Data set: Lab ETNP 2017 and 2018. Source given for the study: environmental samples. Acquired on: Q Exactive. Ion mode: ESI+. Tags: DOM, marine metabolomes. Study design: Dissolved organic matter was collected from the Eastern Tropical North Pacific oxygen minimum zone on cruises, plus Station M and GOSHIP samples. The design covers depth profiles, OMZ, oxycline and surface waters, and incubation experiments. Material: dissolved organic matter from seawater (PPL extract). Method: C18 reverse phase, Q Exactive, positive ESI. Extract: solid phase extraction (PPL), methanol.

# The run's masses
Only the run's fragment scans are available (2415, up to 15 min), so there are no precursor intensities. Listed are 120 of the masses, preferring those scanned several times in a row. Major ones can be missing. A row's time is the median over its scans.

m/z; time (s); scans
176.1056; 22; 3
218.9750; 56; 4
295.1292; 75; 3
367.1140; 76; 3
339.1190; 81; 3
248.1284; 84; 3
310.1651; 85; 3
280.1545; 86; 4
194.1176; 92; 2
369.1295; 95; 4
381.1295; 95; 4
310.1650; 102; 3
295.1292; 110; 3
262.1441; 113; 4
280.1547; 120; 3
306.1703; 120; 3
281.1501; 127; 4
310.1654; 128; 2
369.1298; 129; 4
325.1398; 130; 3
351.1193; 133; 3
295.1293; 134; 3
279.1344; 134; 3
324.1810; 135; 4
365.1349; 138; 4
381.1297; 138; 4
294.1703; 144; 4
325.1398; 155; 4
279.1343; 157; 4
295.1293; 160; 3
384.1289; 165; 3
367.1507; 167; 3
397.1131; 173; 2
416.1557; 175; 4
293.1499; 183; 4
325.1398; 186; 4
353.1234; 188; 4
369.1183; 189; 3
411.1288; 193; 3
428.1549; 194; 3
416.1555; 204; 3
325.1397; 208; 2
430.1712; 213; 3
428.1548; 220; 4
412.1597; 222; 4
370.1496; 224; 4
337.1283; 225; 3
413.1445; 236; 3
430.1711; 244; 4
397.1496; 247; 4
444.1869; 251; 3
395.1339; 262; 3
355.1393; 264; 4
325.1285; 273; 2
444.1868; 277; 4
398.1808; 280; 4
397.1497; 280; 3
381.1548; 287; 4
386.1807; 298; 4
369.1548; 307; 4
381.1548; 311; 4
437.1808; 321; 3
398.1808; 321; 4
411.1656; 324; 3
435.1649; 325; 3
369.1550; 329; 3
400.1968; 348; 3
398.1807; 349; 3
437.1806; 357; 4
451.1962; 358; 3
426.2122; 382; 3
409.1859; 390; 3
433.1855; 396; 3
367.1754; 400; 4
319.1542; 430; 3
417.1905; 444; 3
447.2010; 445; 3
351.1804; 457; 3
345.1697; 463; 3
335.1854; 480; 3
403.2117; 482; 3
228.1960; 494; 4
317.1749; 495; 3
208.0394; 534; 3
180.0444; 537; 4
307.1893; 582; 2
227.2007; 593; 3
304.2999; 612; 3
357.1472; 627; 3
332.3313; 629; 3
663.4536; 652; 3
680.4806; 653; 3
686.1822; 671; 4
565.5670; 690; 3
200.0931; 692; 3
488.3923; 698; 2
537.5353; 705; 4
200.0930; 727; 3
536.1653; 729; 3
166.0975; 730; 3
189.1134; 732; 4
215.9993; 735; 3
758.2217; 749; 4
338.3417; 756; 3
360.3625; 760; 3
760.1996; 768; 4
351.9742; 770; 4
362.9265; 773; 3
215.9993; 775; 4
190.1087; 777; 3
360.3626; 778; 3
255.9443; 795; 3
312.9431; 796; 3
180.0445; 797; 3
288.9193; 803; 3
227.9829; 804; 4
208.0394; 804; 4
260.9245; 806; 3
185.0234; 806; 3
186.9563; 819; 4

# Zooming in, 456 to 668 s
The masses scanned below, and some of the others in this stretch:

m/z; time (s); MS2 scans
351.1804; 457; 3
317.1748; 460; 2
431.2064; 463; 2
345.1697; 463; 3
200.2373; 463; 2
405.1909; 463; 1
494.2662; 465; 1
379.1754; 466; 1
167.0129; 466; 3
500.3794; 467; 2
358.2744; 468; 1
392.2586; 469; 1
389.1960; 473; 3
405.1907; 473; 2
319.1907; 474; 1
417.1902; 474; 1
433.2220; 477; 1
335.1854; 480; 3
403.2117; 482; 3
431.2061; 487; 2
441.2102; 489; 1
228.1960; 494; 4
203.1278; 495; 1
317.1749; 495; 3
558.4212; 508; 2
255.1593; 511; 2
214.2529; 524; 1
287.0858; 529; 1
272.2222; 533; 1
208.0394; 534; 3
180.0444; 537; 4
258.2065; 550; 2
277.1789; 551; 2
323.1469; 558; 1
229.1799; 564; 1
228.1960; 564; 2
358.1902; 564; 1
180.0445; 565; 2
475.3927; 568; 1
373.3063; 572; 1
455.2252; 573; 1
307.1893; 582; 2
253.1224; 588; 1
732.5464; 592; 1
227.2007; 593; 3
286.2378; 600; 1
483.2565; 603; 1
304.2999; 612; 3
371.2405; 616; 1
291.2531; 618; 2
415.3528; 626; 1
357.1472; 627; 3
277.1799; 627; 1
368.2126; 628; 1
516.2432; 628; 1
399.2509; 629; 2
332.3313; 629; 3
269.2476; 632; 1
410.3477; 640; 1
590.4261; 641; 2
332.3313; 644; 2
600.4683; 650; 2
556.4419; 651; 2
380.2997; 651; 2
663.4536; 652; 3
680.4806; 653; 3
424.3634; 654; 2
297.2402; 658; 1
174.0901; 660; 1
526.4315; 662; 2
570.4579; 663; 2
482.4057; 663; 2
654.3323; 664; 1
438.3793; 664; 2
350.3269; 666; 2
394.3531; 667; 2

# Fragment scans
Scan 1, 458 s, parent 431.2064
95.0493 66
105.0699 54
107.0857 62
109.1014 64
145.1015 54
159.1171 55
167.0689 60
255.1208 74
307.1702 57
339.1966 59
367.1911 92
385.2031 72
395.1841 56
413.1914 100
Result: Precursor loses CH2O2 + H2O to 367.1911. Peaks explained: 367.1911 C23H27O4+, 95.0493 C6H7O+. Likely formula C24H30O7 ([M+H]+, ion C24H31O7+).
Candidates for C24H30O7 [M+H]+, with the chance of each: 0.09 Terretonin C, C=C1CC2(O)C3(C)CCC(=O)C(C)(C)C3=C(O)C(=O)C2(C)C2C(=O)OC(C)C(=O)C12C | 0.06 CC1OC2OC(=O)C3(C)CC4=C(CO)C5=C(CCC4(C)C(C1=O)C23)C(C)(C)OC(=O)C5 | 0.85 something else

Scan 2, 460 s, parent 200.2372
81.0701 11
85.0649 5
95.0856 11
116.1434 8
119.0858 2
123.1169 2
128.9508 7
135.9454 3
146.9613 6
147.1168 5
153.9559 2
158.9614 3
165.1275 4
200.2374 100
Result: Best ion formula, uncertain: C13H30N+.

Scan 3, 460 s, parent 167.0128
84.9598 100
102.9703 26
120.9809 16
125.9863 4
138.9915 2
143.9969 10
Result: Likely inorganic or metal-containing ion.

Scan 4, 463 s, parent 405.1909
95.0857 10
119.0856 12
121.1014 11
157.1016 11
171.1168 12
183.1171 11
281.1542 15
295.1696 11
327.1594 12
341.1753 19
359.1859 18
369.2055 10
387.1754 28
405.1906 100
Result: Precursor loses CH2O2 to 359.1859, CH2O2 + H2O to 341.1753. Peaks explained: 359.1859 C21H27O5+, 341.1753 C21H25O4+, 281.1542 C19H21O2+. Likely formula C22H28O7 ([M+H]+, ion C22H29O7+).

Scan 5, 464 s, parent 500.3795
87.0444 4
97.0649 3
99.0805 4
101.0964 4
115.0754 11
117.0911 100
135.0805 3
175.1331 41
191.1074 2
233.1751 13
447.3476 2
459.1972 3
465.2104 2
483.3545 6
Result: Fragment formulas: 233.1751 C12H25O4+, 175.1331 C9H19O3+, 117.0911 C6H13O2+. [M+NH4]+ of C24H50O9, probably PPG (8), CC(O)COC(C)COC(C)COC(C)COC(C)COC(C)COC(C)COC(C)CO. Class: Organooxygen compounds.
Candidates for C24H50O9 [M+NH4]+, with the chance of each: 0.75 PPG (8), CC(O)COC(C)COC(C)COC(C)COC(C)COC(C)COC(C)COC(C)CO | 0.05 OCCCOCCCOCCCOCCCOCCCOCCCOCCCOCCCO | 0.04 CC(O)COC(C)COC(C)COC(C)COCC(C)OCC(C)OCC(C)OCC(C)O | 0.16 something else

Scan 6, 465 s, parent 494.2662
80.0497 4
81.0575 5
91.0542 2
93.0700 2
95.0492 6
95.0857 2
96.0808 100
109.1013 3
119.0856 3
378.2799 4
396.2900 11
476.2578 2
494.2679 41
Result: Precursor loses H3PO4 to 396.2900. Ranked ion formulas (unconfirmed): C26H41NO6P+, score 0.84. The first would be C26H40NO6P as [M+H]+. Under C26H41NO6P+: assigned product ions: 396.2900 C26H38NO2+, 96.0808 C6H10N+.

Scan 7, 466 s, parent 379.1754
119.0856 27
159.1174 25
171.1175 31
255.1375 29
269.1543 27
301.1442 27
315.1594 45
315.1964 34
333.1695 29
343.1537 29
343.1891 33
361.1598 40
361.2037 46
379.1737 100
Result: Precursor loses 2 H2O to 343.1537, CH2O2 to 333.1695, CH2O2 + H2O to 315.1594. Fragments: 333.1695 C19H25O5+, 315.1594 C19H23O4+, 255.1375 C17H19O2+, 171.1175 C13H15+. Likely formula C20H26O7 ([M+H]+, ion C20H27O7+).

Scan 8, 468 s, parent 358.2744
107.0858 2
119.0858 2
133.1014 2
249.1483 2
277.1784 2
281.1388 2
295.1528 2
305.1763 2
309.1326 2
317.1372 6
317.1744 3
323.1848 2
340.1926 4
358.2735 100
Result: Fragments with one fitting formula: 133.1014 C10H13+, 119.0858 C9H11+, 107.0858 C8H11+.

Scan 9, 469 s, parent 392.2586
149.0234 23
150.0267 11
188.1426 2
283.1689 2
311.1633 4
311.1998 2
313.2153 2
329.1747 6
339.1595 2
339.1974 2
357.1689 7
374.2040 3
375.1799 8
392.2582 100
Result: No confident match or formula.

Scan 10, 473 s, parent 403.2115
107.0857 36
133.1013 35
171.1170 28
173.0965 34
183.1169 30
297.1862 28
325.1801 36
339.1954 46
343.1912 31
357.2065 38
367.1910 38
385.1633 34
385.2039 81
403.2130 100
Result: Precursor loses 2 H2O to 367.1910, CH2O2 to 357.2065, C2H4O2 to 343.1912, CH2O2 + H2O to 339.1954. Assigned product ions: 367.1910 C23H27O4+, 357.2065 C22H29O4+, 339.1954 C22H27O3+, 325.1801 C21H25O3+. Composition C23H31O6+; not identified further.

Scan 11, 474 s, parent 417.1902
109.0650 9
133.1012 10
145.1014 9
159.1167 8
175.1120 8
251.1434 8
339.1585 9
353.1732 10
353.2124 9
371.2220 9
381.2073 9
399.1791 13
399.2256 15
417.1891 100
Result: Precursor loses H2O to 399.1791, CH2O2 + H2O to 353.1732. Peaks explained: 339.1585 C21H23O4+, 133.1012 C10H13+. Best ion formula, uncertain: C23H29O7+.

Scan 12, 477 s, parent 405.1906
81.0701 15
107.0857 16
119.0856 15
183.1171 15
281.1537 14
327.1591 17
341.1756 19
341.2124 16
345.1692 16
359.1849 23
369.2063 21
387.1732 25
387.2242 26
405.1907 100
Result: Precursor loses CH2O2 to 359.1849, C2H4O2 to 345.1692, CH2O2 + H2O to 341.1756. Peaks explained: 359.1849 C21H27O5+, 345.1692 C20H25O5+, 341.1756 C21H25O4+, 327.1591 C20H23O4+. Best ion formula, uncertain: C22H29O7+.

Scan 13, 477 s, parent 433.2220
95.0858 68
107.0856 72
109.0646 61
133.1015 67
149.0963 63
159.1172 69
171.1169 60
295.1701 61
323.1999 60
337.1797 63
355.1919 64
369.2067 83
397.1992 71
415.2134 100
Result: Precursor loses CH2O2 + H2O to 369.2067. Assigned product ions: 369.2067 C23H29O4+, 159.1172 C12H15+, 107.0856 C8H11+. Likely formula C24H32O7 ([M+H]+, ion C24H33O7+).

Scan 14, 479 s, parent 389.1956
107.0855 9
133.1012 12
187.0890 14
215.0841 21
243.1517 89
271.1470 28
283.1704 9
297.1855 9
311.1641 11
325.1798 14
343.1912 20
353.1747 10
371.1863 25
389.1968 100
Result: Precursor loses H2O to 371.1863, 2 H2O to 353.1747, CH2O2 to 343.1912, CH2O2 + H2O to 325.1798. Fragments: 371.1863 C22H27O5+, 343.1912 C21H27O4+, 325.1798 C21H25O3+. Likely formula C22H28O6 ([M+H]+, ion C22H29O6+).

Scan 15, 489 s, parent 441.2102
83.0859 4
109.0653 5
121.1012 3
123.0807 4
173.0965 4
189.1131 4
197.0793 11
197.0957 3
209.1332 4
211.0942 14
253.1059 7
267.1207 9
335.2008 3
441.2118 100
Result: Fragments with one fitting formula: 123.0807 C8H11O+, 121.1012 C9H13+, 109.0653 C7H9O+, 83.0859 C6H11+.

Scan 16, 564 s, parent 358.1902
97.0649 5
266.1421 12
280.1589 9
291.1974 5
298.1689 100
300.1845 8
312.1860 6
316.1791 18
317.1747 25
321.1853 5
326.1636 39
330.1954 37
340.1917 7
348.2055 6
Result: Precursor loses CO to 330.1954, CH4O to 326.1636, C2H2O to 316.1791, C2H4O2 to 298.1689. Fragments with one fitting formula: 97.0649 C6H9O+.

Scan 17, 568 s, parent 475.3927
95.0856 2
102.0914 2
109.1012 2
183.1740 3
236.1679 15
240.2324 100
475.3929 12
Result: Ranked ion formulas (unconfirmed): C26H55N2O3S+, score 0.20.

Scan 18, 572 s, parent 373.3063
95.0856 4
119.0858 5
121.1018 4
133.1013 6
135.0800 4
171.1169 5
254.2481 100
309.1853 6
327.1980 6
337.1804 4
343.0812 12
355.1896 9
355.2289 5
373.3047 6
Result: [M+H]+ of C20H40N2O4; a weak lead is CCCCCCCCCCCCCC(=O)NCCN(CCO)CC(=O)O or something close to it. This scan alone may not settle the call.

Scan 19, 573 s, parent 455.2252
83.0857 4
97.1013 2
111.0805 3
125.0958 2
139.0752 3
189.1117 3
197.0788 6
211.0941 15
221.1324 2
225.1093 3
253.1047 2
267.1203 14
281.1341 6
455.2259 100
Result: Peaks explained: 267.1203 C12H20NaO5+, 211.0941 C9H16NaO4+, 197.0788 C8H14NaO4+, 83.0857 C6H11+. Best ion formula, uncertain: C21H36NaO9+.

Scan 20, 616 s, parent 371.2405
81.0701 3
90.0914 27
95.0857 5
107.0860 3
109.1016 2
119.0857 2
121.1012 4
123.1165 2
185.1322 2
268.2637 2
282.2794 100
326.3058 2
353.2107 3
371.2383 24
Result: Best ion formula, uncertain: C18H36NaO6+. This ion alone may not settle the call. Much of the strong signal is not assigned to this ion.

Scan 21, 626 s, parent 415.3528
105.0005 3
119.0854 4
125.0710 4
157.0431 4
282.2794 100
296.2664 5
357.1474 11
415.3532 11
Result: Ranked ion formulas (unconfirmed): C23H47N2O4+, score 0.26.

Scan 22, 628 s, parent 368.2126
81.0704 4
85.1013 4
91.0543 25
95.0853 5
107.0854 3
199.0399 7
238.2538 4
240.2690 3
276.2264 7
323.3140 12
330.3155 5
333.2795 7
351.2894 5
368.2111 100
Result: Best ion formula, uncertain: C18H32NaO6+. What was isolated is the M+1 isotope of that ion.

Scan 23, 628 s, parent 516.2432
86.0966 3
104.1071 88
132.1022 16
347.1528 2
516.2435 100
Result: Fragments with one fitting formula: 132.1022 C6H14NO2+, 104.1071 C5H14NO+. Possible markers: 104.1071 (choline).

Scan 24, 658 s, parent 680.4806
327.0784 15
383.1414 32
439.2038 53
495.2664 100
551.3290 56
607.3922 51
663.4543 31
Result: Precursor loses NH3 to 663.4543. Peaks explained: 663.4543 C42H64O4P+, 607.3922 C38H56O4P+, 551.3290 C34H48O4P+, 495.2664 C30H40O4P+, 439.2038 C26H32O4P+, 383.1414 C22H24O4P+. [M+NH4]+ of C42H63O4P, probably Tris(2,4-di-tert-butylphenyl)phosphate, CC(C)(C)c1ccc(OP(=O)(Oc2ccc(C(C)(C)C)cc2C(C)(C)C)Oc2ccc(C(C)(C)C)cc2C(C)(C)C)c(C(C)(C)C)c1. Class: Organic phosphoric acids and derivatives.
Candidates for C42H63O4P [M+NH4]+, with the chance of each: 0.84 Tris(2,4-di-tert-butylphenyl)phosphate, CC(C)(C)c1ccc(OP(=O)(Oc2ccc(C(C)(C)C)cc2C(C)(C)C)Oc2ccc(C(C)(C)C)cc2C(C)(C)C)c(C(C)(C)C)c1 | 0.16 something else

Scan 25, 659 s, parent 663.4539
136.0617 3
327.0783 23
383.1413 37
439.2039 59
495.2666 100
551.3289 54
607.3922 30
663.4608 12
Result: Appears at about the same time as scan 24, and the two masses fit one molecule, C42H63O4P, as [M+NH4]+ there and [M+H]+ here. C42H63O4P, seen as [M+H]+. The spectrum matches Tris(2,4-di-tert-butylphenyl)phosphate, CC(C)(C)c1ccc(OP(=O)(Oc2ccc(C(C)(C)C)cc2C(C)(C)C)Oc2ccc(C(C)(C)C)cc2C(C)(C)C)c(C(C)(C)C)c1 (MSI level 2).

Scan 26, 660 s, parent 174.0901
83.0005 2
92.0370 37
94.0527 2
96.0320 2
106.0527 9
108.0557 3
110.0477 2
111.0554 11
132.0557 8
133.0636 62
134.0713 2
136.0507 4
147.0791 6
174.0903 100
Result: Fragments with one fitting formula: 132.0557 C7H6N3+.

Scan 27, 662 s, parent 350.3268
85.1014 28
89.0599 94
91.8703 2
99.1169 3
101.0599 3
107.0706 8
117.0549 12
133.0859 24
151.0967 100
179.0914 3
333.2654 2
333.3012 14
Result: Precursor loses NH3 to 333.3012. [M+NH4]+ of C19H40O4; a weak lead is 2-[2-(2-tridecoxyethoxy)ethoxy]ethanol, CCCCCCCCCCCCCOCCOCCOCCO or something close to it. Class: Organooxygen compounds.

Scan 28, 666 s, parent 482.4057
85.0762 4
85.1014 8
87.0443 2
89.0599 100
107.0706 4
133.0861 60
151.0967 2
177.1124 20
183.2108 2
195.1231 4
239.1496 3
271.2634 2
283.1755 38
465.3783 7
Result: Fragments: 465.3783 C25H53O7+, 283.1755 C12H27O7+, 85.1014 C6H13+. Likely formula C25H52O7 ([M+NH4]+, ion C25H56NO7+). Class: Organooxygen compounds.
Candidates for C25H52O7 [M+NH4]+, with the chance of each: 0.27 CCCCCCCCCCCCCOCCOCCOCCOCCOCCOCCO | 0.08 CCCCCCCCCCCC(C)OCCOCCOCCOCCOCCOCCO (in silico) | 0.65 something else

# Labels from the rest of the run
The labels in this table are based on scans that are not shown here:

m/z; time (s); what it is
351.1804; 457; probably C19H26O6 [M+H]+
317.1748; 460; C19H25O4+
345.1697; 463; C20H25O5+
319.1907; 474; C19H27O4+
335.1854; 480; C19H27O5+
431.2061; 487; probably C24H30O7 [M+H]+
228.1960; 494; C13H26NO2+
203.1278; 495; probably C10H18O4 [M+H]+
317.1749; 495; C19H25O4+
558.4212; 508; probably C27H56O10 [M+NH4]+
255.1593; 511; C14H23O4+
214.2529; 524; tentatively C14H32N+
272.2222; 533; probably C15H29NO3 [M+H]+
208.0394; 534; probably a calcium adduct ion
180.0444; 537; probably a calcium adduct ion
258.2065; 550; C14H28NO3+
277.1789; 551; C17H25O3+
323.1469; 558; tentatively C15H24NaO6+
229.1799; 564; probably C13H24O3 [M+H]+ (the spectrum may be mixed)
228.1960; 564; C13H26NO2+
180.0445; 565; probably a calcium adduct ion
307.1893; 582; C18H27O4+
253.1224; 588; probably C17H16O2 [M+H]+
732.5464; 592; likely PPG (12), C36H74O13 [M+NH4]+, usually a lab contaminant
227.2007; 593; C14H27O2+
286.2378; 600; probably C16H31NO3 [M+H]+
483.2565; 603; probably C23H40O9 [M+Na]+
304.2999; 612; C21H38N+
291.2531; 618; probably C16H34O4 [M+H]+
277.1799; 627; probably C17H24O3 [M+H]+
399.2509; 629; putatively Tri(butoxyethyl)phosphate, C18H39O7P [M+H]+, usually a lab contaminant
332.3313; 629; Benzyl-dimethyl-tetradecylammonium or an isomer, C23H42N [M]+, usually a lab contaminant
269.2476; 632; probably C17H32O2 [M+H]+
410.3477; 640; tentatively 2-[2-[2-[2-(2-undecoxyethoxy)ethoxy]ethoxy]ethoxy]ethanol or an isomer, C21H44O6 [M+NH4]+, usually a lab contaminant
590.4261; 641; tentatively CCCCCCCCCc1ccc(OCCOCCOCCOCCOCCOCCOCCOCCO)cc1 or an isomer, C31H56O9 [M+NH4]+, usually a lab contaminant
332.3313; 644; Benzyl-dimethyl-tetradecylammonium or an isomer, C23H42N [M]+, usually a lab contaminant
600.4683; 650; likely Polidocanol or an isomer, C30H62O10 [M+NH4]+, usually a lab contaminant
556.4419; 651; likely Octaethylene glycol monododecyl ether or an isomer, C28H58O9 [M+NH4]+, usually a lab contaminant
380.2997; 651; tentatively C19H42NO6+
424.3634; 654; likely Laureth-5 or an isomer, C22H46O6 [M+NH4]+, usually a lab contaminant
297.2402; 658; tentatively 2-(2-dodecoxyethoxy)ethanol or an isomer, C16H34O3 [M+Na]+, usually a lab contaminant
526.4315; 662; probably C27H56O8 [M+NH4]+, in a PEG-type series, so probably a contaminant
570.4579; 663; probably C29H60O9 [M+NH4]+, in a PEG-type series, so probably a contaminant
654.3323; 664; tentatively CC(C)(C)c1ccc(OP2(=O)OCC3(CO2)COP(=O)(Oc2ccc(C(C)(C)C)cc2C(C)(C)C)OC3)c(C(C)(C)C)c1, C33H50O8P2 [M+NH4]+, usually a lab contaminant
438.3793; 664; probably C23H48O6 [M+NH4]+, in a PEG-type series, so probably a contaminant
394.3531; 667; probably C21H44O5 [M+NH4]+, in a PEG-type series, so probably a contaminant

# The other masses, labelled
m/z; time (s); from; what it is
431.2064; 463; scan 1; probably C24H30O7 [M+H]+
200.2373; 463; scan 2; tentatively C13H30N+
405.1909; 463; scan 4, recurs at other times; probably C22H28O7 [M+H]+ (perhaps background, or a peak's tail)
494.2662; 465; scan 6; unknown
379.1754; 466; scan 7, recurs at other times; probably C20H26O7 [M+H]+ (perhaps background, or a peak's tail)
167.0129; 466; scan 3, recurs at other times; probably an inorganic or metal-containing ion (perhaps background, or a peak's tail)
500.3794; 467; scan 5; likely PPG (8), C24H50O9 [M+NH4]+, usually a lab contaminant
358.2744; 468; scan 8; unknown
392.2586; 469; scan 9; unknown
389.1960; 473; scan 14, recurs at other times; probably C22H28O6 [M+H]+ (perhaps background, or a peak's tail)
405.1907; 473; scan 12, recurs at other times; tentatively C22H29O7+ (perhaps background, or a peak's tail)
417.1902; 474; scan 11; tentatively C23H29O7+
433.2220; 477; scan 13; probably C24H32O7 [M+H]+
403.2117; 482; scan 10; C23H31O6+
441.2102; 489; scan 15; unknown
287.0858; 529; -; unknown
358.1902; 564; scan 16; unknown
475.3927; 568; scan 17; unknown
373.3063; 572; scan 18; tentatively CCCCCCCCCCCCCC(=O)NCCN(CCO)CC(=O)O or an isomer, C20H40N2O4 [M+H]+, usually a lab contaminant
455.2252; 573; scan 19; tentatively C21H36NaO9+
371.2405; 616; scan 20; tentatively C18H36NaO6+ (the spectrum may be mixed)
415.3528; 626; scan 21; unknown
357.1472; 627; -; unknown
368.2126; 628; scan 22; perhaps an isotope peak of C18H32NaO6+
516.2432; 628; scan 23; unknown
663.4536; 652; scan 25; putatively Tris(2,4-di-tert-butylphenyl)phosphate, C42H63O4P [M+H]+, usually a lab contaminant
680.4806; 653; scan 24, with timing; probably [M+NH4]+ of the molecule that gives 663.4536 (putatively Tris(2,4-di-tert-butylphenyl)phosphate), usually a lab contaminant
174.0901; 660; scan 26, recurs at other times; unknown (perhaps background, or a peak's tail)
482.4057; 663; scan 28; probably C25H52O7 [M+NH4]+, in a PEG-type series, so probably a contaminant
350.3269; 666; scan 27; tentatively 2-[2-(2-tridecoxyethoxy)ethoxy]ethanol or an isomer, C19H40O4 [M+NH4]+, usually a lab contaminant

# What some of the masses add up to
- At 652 s, 2 masses probably come from one molecule, putatively Tris(2,4-di-tert-butylphenyl)phosphate (C42H63O4P), usually a lab contaminant: 663.4536 [M+H]+ and 680.4806 [M+NH4]+.